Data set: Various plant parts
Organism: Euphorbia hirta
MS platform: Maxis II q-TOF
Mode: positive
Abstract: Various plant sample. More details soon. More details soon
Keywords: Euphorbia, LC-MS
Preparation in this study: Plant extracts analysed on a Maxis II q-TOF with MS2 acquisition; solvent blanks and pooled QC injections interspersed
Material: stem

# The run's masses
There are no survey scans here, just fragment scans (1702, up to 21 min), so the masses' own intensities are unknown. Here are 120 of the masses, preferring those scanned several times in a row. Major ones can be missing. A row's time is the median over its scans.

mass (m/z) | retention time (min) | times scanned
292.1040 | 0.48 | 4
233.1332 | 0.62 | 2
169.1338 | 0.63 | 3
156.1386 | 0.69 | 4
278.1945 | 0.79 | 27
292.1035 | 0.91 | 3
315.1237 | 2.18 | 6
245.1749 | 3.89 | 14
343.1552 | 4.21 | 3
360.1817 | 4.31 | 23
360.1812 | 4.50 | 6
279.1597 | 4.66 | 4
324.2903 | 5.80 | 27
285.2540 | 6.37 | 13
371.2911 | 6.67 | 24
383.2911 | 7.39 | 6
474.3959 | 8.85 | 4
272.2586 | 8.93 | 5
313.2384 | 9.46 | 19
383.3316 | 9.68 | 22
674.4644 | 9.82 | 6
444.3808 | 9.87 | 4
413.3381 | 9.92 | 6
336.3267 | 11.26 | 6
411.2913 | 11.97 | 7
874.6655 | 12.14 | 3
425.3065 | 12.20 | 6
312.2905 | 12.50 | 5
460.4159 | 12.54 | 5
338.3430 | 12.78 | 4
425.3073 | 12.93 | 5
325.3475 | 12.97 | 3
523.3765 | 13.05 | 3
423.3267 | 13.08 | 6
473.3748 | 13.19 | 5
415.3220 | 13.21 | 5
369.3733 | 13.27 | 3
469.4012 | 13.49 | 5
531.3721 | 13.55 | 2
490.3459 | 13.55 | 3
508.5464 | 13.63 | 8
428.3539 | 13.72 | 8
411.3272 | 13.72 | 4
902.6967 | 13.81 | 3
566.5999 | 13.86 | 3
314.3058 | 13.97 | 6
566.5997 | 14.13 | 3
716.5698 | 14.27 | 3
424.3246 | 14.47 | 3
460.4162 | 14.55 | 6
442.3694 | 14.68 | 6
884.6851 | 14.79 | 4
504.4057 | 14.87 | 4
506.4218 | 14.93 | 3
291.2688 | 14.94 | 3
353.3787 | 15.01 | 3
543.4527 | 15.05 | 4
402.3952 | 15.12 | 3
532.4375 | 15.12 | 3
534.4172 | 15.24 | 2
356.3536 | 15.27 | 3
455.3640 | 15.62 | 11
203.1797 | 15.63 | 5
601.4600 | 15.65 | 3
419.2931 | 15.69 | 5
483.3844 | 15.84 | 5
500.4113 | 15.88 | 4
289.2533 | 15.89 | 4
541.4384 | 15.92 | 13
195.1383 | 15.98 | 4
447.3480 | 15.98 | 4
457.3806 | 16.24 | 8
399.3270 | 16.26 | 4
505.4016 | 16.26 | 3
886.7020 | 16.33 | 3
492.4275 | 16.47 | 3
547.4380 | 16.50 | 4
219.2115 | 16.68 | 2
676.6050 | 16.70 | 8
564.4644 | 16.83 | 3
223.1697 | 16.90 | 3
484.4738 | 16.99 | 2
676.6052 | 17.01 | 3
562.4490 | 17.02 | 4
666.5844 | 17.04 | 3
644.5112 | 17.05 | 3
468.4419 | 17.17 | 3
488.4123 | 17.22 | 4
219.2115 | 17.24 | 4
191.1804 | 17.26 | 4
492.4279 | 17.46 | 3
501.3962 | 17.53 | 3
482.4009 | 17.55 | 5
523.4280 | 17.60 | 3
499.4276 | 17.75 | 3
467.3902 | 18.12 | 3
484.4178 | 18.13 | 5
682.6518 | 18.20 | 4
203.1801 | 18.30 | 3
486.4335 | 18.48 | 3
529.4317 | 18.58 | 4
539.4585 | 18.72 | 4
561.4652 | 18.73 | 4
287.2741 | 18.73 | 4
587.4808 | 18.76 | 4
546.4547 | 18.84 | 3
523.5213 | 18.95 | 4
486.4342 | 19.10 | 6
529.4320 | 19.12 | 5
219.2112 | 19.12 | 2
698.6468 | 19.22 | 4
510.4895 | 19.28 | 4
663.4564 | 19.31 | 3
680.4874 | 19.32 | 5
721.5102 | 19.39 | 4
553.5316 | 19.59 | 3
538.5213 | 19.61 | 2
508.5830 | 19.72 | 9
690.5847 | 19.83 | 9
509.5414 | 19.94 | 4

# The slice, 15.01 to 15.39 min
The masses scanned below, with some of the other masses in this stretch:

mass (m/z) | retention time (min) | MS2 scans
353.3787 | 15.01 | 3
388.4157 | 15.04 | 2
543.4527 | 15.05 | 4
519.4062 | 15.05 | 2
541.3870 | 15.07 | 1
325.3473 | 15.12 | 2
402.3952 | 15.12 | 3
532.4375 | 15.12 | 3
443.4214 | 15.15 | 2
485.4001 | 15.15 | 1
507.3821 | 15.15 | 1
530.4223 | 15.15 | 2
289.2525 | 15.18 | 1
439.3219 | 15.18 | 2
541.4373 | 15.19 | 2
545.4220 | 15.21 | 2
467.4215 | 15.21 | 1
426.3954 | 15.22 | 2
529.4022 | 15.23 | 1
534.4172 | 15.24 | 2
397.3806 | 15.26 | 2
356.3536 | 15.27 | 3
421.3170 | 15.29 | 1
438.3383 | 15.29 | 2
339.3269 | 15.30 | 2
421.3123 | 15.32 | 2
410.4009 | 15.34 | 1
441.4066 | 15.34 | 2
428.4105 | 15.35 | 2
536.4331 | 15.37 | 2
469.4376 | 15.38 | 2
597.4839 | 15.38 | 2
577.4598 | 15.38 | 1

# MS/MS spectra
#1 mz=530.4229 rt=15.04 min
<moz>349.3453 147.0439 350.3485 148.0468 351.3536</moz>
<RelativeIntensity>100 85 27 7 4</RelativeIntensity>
Likely formula C33H52O4 ([M+NH4]+, ion C33H56NO4+). Confidence 0.73.
Peaks: m/z 349.3453 C24H45O+; m/z 147.0439 C9H7O2+

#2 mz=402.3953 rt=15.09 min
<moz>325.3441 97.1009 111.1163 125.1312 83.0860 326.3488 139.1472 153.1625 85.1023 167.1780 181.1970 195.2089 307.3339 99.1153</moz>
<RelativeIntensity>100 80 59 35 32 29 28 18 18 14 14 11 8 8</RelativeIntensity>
Likely formula C24H48O3 ([M+NH4]+, ion C24H52NO3+). Confidence 0.99.
Peaks: m/z 325.3441 C22H45O+ (loss of C2H7NO2); m/z 307.3339 C22H43+; m/z 195.2089 C14H27+; m/z 167.1780 C12H23+; m/z 153.1625 C11H21+; m/z 139.1472 C10H19+; m/z 125.1312 C9H17+; m/z 111.1163 C8H15+; m/z 99.1153 C7H15+; m/z 97.1009 C7H13+; m/z 83.0860 C6H11+

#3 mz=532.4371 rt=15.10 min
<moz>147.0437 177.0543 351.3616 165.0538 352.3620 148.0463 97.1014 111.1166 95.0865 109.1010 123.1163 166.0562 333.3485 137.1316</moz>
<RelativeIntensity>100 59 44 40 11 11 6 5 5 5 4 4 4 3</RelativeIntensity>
Likely formula C33H54O4 ([M+NH4]+, ion C33H58NO4+). Confidence 0.95.
Peaks: m/z 351.3616 C24H47O+; m/z 333.3485 C24H45+; m/z 177.0543 C10H9O3+; m/z 165.0538 C9H9O3+; m/z 147.0437 C9H7O2+; m/z 123.1163 C9H15+; m/z 111.1166 C8H15+; m/z 109.1010 C8H13+; m/z 97.1014 C7H13+

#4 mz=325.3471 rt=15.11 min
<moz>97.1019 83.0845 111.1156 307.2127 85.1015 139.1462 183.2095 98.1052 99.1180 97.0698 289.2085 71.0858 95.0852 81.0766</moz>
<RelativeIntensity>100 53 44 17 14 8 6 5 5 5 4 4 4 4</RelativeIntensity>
A weak lead: FOH 22:1, C22H44O, [M+H]+. Confidence 0.56.
Peaks: m/z 183.2095 C13H27+; m/z 111.1156 C8H15+; m/z 97.1019 C7H13+; m/z 85.1015 C6H13+; m/z 83.0845 C6H11+

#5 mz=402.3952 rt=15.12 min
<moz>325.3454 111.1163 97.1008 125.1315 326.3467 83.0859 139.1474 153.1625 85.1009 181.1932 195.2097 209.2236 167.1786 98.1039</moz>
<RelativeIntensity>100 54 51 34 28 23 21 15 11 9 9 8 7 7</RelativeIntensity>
Likely formula C24H48O3 ([M+NH4]+, ion C24H52NO3+). Confidence 0.99.
Peaks: m/z 325.3454 C22H45O+ (loss of C2H7NO2); m/z 195.2097 C14H27+; m/z 181.1932 C13H25+; m/z 167.1786 C12H23+; m/z 153.1625 C11H21+; m/z 139.1474 C10H19+; m/z 125.1315 C9H17+; m/z 111.1163 C8H15+; m/z 97.1008 C7H13+; m/z 85.1009 C6H13+; m/z 83.0859 C6H11+

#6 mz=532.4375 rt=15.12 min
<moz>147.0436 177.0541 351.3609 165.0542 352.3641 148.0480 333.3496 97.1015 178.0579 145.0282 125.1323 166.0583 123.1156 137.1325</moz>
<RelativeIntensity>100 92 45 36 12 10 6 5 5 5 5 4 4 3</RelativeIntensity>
Likely formula C33H54O4 ([M+NH4]+, ion C33H58NO4+). Confidence 0.95.
Peaks: m/z 351.3609 C24H47O+; m/z 333.3496 C24H45+; m/z 177.0541 C10H9O3+; m/z 165.0542 C9H9O3+; m/z 147.0436 C9H7O2+; m/z 145.0282 C9H5O2+; m/z 125.1323 C9H17+; m/z 123.1156 C9H15+; m/z 97.1015 C7H13+

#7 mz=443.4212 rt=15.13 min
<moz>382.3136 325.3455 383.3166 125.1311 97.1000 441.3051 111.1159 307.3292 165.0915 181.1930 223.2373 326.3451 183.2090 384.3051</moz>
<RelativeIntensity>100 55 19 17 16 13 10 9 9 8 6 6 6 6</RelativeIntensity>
Tentative composition C26H55N2O3+. This ion alone may not settle the call. Much of the strong signal is not assigned to this ion.

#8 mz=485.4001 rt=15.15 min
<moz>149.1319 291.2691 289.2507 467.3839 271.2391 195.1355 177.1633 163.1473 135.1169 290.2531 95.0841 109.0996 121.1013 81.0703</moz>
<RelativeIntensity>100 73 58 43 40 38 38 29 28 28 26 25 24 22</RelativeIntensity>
Likely formula C32H52O3 ([M+H]+, ion C32H53O3+). Confidence 0.81.
Peaks: m/z 467.3839 C32H51O2+ (loss of H2O); m/z 291.2691 C20H35O+; m/z 289.2507 C20H33O+; m/z 271.2391 C20H31+; m/z 177.1633 C13H21+; m/z 163.1473 C12H19+; m/z 135.1169 C10H15+; m/z 121.1013 C9H13+; m/z 95.0841 C7H11+; m/z 81.0703 C6H9+

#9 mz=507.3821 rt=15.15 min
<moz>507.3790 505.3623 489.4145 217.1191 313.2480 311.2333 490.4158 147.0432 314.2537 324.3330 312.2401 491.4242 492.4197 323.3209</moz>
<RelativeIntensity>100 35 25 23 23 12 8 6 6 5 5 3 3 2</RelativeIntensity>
Comes out with scan 8, and the two masses fit one molecule, C32H52O3, as [M+H]+ there and [M+Na]+ here. The ion is then C32H52NaO3+.

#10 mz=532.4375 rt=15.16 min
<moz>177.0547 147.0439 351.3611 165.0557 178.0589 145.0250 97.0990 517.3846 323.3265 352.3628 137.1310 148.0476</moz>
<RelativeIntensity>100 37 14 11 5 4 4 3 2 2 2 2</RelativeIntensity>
Likely formula C33H54O4 ([M+NH4]+, ion C33H58NO4+). Confidence 0.92.
Peaks: m/z 351.3611 C24H47O+; m/z 177.0547 C10H9O3+; m/z 165.0557 C12H7N+•; m/z 147.0439 C9H7O2+

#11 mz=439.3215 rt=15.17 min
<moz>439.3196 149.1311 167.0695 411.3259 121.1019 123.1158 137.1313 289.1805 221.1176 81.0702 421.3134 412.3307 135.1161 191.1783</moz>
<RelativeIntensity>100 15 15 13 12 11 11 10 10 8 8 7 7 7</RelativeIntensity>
The ion is C29H43O3+. Confidence 1.00.
Peaks: m/z 439.3196 C29H43O3+ (precursor); m/z 411.3259 C28H43O2+ (loss of CO); m/z 289.1805 C18H25O3+; m/z 221.1176 C13H17O3+; m/z 191.1783 C14H23+; m/z 167.0695 C9H11O3+; m/z 137.1313 C10H17+; m/z 135.1161 C10H15+; m/z 123.1158 C9H15+; m/z 121.1019 C9H13+; m/z 81.0702 C6H9+

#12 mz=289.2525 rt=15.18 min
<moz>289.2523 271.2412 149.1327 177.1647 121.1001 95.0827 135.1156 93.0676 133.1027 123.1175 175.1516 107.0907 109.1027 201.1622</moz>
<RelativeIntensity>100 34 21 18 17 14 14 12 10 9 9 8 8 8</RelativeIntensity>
The ion is C20H33O+.

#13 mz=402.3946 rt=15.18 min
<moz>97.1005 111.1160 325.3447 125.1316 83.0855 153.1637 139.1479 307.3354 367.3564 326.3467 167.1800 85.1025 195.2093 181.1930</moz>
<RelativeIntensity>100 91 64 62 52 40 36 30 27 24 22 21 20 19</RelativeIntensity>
Likely formula C24H48O3 ([M+NH4]+, ion C24H52NO3+). Confidence 0.98.
Peaks: m/z 367.3564 C24H47O2+ (loss of H2O + NH3); m/z 325.3447 C22H45O+ (loss of C2H7NO2); m/z 307.3354 C22H43+; m/z 195.2093 C14H27+; m/z 167.1800 C12H23+; m/z 153.1637 C11H21+; m/z 139.1479 C10H19+; m/z 125.1316 C9H17+; m/z 111.1160 C8H15+; m/z 97.1005 C7H13+; m/z 83.0855 C6H11+

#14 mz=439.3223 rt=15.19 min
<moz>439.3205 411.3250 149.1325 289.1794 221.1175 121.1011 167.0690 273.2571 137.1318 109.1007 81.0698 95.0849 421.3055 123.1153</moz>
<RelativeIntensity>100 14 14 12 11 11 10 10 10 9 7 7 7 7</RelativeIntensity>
The ion is C29H43O3+. Confidence 1.00.
Ranked candidates for C29H42O3 [M+H]+: CC(C)=CCCC(C)=CCCC(C)=CCCC1(C)CCc2c(C=O)c(O)c(C)c(C)c2O1 (0.17); CC(C)=CCCC(C)=CCCC(C)=CCCC1(C)CCc2c(C)c(OC=O)cc(C)c2O1 (0.03); CC(C)=CCCC(C)=CCCC(C)=CCCC1(C)CCc2c(C)c(O)c(C=O)c(C)c2O1 (0.03); other (0.77)
Peaks: m/z 439.3205 C29H43O3+ (precursor); m/z 411.3250 C28H43O2+ (loss of CO); m/z 289.1794 C18H25O3+; m/z 273.2571 C20H33+; m/z 221.1175 C13H17O3+; m/z 167.0690 C9H11O3+; m/z 137.1318 C10H17+; m/z 123.1153 C9H15+; m/z 121.1011 C9H13+; m/z 109.1007 C8H13+; m/z 95.0849 C7H11+; m/z 81.0698 C6H9+

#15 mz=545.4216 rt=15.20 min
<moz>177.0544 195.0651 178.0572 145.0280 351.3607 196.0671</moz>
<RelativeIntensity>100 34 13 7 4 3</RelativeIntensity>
Tentative composition C34H57O5+. Confidence 0.65.
Peaks: m/z 195.0651 C10H11O4+; m/z 177.0544 C10H9O3+; m/z 145.0280 C9H5O2+

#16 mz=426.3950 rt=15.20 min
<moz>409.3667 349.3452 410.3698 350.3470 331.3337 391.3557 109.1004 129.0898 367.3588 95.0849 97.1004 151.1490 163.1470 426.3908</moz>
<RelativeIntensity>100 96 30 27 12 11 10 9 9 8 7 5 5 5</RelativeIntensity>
The ion is C26H52NO3+. Confidence 1.00.
Peaks: m/z 426.3908 C26H52NO3+ (precursor); m/z 409.3667 C26H49O3+ (loss of NH3); m/z 391.3557 C26H47O2+ (loss of H2O + NH3); m/z 349.3452 C24H45O+ (loss of C2H7NO2); m/z 331.3337 C24H43+; m/z 163.1470 C12H19+; m/z 129.0898 C7H13O2+; m/z 109.1004 C8H13+; m/z 97.1004 C7H13+; m/z 95.0849 C7H11+

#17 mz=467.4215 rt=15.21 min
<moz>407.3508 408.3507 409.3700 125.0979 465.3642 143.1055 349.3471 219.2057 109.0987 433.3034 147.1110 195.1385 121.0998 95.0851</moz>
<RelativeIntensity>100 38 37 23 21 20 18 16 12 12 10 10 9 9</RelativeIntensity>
The ion is C28H55N2O3+. This ion alone may not settle the call. Confidence 0.94.
Peaks: m/z 407.3508 C26H47O3+ (loss of C2H8N2); m/z 349.3471 C24H45O+; m/z 219.2057 C11H27N2O2+; m/z 195.1385 C12H19O2+; m/z 143.1055 C8H15O2+; m/z 121.0998 C9H13+; m/z 95.0851 C7H11+

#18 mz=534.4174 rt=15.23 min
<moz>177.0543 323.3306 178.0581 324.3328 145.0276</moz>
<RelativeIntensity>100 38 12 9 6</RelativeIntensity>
Likely formula C32H52O5 ([M+NH4]+, ion C32H56NO5+). Confidence 0.98. Likely class: Cinnamic acids and derivatives.
Peaks: m/z 323.3306 C22H43O+; m/z 177.0543 C10H9O3+; m/z 145.0276 C9H5O2+

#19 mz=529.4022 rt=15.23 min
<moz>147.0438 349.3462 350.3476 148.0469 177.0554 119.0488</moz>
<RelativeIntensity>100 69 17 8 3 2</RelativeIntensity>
Tentative composition C32H53N2O4+. A better scan would help confirm this. Confidence 0.80.
Peaks: m/z 349.3462 C24H45O+; m/z 147.0438 C9H7O2+

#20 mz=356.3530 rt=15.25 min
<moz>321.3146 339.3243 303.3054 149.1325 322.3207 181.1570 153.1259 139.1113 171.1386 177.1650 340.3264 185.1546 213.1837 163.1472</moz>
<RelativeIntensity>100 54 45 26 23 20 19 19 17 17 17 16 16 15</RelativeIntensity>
Tentative composition C22H46NO2+. Confidence 0.88.
Peaks: m/z 339.3243 C22H43O2+ (loss of NH3); m/z 321.3146 C22H41O+ (loss of H2O + NH3); m/z 303.3054 C22H39+ (loss of 2 H2O + NH3); m/z 213.1837 C13H25O2+; m/z 181.1570 C12H21O+; m/z 171.1386 C10H19O2+; m/z 163.1472 C12H19+; m/z 153.1259 C10H17O+; m/z 139.1113 C9H15O+

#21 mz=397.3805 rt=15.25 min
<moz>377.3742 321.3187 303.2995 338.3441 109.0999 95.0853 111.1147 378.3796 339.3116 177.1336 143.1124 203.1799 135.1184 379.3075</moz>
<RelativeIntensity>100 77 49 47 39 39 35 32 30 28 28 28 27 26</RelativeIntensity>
Losses from the precursor: HF to 377.3742. Fragments with one fitting formula: 95.0853 C7H11+.

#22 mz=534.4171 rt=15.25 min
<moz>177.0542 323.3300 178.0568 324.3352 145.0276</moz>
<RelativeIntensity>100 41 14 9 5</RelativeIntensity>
Likely formula C32H52O5 ([M+NH4]+, ion C32H56NO5+). Confidence 0.98. Likely class: Cinnamic acids and derivatives.
Peaks: m/z 323.3300 C22H43O+; m/z 177.0542 C10H9O3+; m/z 145.0276 C9H5O2+

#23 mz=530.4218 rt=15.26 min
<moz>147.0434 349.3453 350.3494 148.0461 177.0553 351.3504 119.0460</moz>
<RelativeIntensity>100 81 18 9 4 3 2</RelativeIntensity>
Likely formula C33H52O4 ([M+NH4]+, ion C33H56NO4+). Confidence 0.73.
Peaks: m/z 349.3453 C24H45O+; m/z 147.0434 C9H7O2+

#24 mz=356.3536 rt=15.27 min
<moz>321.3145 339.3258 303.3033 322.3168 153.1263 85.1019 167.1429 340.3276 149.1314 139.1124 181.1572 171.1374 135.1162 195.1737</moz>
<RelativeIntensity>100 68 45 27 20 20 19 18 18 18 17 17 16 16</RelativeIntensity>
Tentative composition C22H46NO2+. Confidence 0.88.
Peaks: m/z 339.3258 C22H43O2+ (loss of NH3); m/z 321.3145 C22H41O+ (loss of H2O + NH3); m/z 303.3033 C22H39+ (loss of 2 H2O + NH3); m/z 195.1737 C13H23O+; m/z 181.1572 C12H21O+; m/z 171.1374 C10H19O2+; m/z 167.1429 C11H19O+; m/z 153.1263 C10H17O+; m/z 139.1124 C9H15O+; m/z 135.1162 C10H15+; m/z 85.1019 C6H13+

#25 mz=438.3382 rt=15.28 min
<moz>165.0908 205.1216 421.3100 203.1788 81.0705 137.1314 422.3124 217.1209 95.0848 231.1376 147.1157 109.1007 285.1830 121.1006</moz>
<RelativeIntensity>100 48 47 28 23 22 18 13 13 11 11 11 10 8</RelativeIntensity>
Tentative composition C29H44NO2+. Confidence 0.51.
Peaks: m/z 421.3100 C29H41O2+ (loss of NH3); m/z 285.1830 C19H25O2+; m/z 231.1376 C15H19O2+; m/z 217.1209 C14H17O2+; m/z 205.1216 C13H17O2+; m/z 203.1788 C15H23+; m/z 165.0908 C10H13O2+; m/z 147.1157 C11H15+; m/z 137.1314 C10H17+; m/z 121.1006 C9H13+; m/z 109.1007 C8H13+; m/z 95.0848 C7H11+; m/z 81.0705 C6H9+

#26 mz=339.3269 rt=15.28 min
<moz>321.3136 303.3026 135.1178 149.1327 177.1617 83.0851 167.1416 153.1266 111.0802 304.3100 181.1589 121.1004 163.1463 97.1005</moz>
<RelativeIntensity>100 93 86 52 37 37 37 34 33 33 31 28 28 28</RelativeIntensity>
The ion is C22H43O2+. Confidence 1.00.
Peaks: m/z 321.3136 C22H41O+ (loss of H2O); m/z 303.3026 C22H39+ (loss of 2 H2O); m/z 181.1589 C12H21O+; m/z 167.1416 C11H19O+; m/z 153.1266 C10H17O+; m/z 121.1004 C9H13+; m/z 111.0802 C7H11O+; m/z 97.1005 C7H13+; m/z 83.0851 C6H11+

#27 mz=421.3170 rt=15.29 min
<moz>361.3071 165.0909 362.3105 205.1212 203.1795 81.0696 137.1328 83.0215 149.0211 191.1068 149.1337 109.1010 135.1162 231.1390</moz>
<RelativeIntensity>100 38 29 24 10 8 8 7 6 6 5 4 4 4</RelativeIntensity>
Fragments with one fitting formula: 137.1328 C10H17+, 81.0696 C6H9+.

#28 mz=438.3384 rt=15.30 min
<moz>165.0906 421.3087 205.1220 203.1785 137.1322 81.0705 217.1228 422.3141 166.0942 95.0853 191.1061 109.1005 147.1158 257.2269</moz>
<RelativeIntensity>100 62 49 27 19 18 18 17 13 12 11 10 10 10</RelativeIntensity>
Tentative composition C29H44NO2+. Confidence 0.51.
Peaks: m/z 421.3087 C29H41O2+ (loss of NH3); m/z 257.2269 C19H29+; m/z 217.1228 C14H17O2+; m/z 205.1220 C13H17O2+; m/z 203.1785 C15H23+; m/z 191.1061 C12H15O2+; m/z 165.0906 C10H13O2+; m/z 147.1158 C11H15+; m/z 137.1322 C10H17+; m/z 109.1005 C8H13+; m/z 95.0853 C7H11+; m/z 81.0705 C6H9+

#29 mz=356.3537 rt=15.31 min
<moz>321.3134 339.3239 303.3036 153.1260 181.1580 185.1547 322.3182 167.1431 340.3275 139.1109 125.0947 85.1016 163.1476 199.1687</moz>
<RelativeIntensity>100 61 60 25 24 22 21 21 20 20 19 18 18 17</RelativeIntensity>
Tentative composition C22H46NO2+. Confidence 0.88.
Peaks: m/z 339.3239 C22H43O2+ (loss of NH3); m/z 321.3134 C22H41O+ (loss of H2O + NH3); m/z 303.3036 C22H39+ (loss of 2 H2O + NH3); m/z 199.1687 C12H23O2+; m/z 181.1580 C12H21O+; m/z 167.1431 C11H19O+; m/z 163.1476 C12H19+; m/z 153.1260 C10H17O+; m/z 139.1109 C9H15O+; m/z 125.0947 C8H13O+; m/z 85.1016 C6H13+

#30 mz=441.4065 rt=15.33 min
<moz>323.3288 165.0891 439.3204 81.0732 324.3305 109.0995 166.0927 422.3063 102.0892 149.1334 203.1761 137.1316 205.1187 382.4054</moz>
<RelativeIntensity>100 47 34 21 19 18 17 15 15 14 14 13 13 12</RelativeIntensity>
Fragments with one fitting formula: 137.1316 C10H17+.

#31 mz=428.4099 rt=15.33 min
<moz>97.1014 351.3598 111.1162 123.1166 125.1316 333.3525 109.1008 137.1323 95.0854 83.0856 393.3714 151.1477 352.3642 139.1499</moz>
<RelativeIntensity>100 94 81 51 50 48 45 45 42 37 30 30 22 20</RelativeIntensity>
Likely formula C26H50O3 ([M+NH4]+, ion C26H54NO3+). Confidence 0.99.
Peaks: m/z 393.3714 C26H49O2+ (loss of H2O + NH3); m/z 351.3598 C24H47O+ (loss of C2H7NO2); m/z 333.3525 C24H45+; m/z 151.1477 C11H19+; m/z 137.1323 C10H17+; m/z 125.1316 C9H17+; m/z 123.1166 C9H15+; m/z 111.1162 C8H15+; m/z 109.1008 C8H13+; m/z 97.1014 C7H13+; m/z 95.0854 C7H11+; m/z 83.0856 C6H11+

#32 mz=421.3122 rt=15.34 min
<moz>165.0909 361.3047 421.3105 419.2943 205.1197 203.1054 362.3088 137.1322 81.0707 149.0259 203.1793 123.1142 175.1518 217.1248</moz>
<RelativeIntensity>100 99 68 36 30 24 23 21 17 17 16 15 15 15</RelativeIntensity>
Tentative composition C29H41O2+. This ion alone may not settle the call.

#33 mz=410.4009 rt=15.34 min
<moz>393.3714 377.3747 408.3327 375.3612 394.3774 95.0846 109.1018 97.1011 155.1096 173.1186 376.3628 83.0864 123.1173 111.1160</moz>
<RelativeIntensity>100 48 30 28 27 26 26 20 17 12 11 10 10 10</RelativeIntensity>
The ion is C26H52NO2+. This ion alone may not settle the call. Confidence 0.92.
Peaks: m/z 393.3714 C26H49O2+ (loss of NH3); m/z 375.3612 C26H47O+ (loss of H2O + NH3); m/z 123.1173 C9H15+; m/z 111.1160 C8H15+; m/z 109.1018 C8H13+; m/z 97.1011 C7H13+; m/z 95.0846 C7H11+; m/z 83.0864 C6H11+

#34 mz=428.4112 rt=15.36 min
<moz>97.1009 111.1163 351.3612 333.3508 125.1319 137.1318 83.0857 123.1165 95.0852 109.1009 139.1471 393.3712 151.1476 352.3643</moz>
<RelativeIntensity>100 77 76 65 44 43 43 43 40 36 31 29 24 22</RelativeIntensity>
Likely formula C26H50O3 ([M+NH4]+, ion C26H54NO3+). Confidence 0.99.
Peaks: m/z 393.3712 C26H49O2+ (loss of H2O + NH3); m/z 351.3612 C24H47O+ (loss of C2H7NO2); m/z 333.3508 C24H45+; m/z 151.1476 C11H19+; m/z 139.1471 C10H19+; m/z 137.1318 C10H17+; m/z 125.1319 C9H17+; m/z 123.1165 C9H15+; m/z 111.1163 C8H15+; m/z 109.1009 C8H13+; m/z 97.1009 C7H13+; m/z 95.0852 C7H11+; m/z 83.0857 C6H11+

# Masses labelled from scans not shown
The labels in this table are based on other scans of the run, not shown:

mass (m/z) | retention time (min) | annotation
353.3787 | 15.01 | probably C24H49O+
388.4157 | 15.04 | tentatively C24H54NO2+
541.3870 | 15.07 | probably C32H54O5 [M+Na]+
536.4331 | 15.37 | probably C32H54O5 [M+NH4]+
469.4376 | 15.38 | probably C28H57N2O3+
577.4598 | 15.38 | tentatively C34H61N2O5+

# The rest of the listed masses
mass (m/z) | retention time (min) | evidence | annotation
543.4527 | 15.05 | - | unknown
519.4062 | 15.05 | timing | probably [M+H]+ of the molecule that gives 541.3870 (C32H54O5)
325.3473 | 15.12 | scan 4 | tentatively FOH 22:1, C22H44O [M+H]+
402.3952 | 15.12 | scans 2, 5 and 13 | probably C24H48O3 [M+NH4]+
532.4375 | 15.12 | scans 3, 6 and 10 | probably C33H54O4 [M+NH4]+
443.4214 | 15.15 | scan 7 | tentatively C26H55N2O3+ (the spectrum may be mixed)
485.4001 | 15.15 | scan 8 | probably C32H52O3 [M+H]+
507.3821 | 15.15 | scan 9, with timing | probably [M+Na]+ of the molecule that gives 485.4001 (C32H52O3)
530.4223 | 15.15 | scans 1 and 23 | probably C33H52O4 [M+NH4]+
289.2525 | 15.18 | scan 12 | probably C20H33O+
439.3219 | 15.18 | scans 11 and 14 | C29H43O3+
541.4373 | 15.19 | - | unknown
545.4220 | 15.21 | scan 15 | tentatively C34H57O5+
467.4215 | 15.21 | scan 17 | probably C28H55N2O3+
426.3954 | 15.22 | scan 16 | C26H52NO3+
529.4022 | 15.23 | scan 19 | tentatively C32H53N2O4+
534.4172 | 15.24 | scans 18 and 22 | probably C32H52O5 [M+NH4]+
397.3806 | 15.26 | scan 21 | unknown
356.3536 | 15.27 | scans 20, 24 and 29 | tentatively C22H46NO2+
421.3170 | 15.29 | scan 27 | unknown
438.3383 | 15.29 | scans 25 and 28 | tentatively C29H44NO2+
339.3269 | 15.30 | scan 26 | C22H43O2+
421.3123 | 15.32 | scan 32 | tentatively C29H41O2+
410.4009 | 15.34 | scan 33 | probably C26H52NO2+
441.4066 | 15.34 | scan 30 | unknown
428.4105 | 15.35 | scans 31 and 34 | probably C26H50O3 [M+NH4]+
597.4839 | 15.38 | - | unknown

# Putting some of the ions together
- At 15.07 min, 2 masses probably come from one molecule, C32H54O5: 541.3870 [M+Na]+ and 519.4062 [M+H]+.
- At 15.15 min, 2 masses probably come from one molecule, C32H52O3: 485.4001 [M+H]+ and 507.3821 [M+Na]+.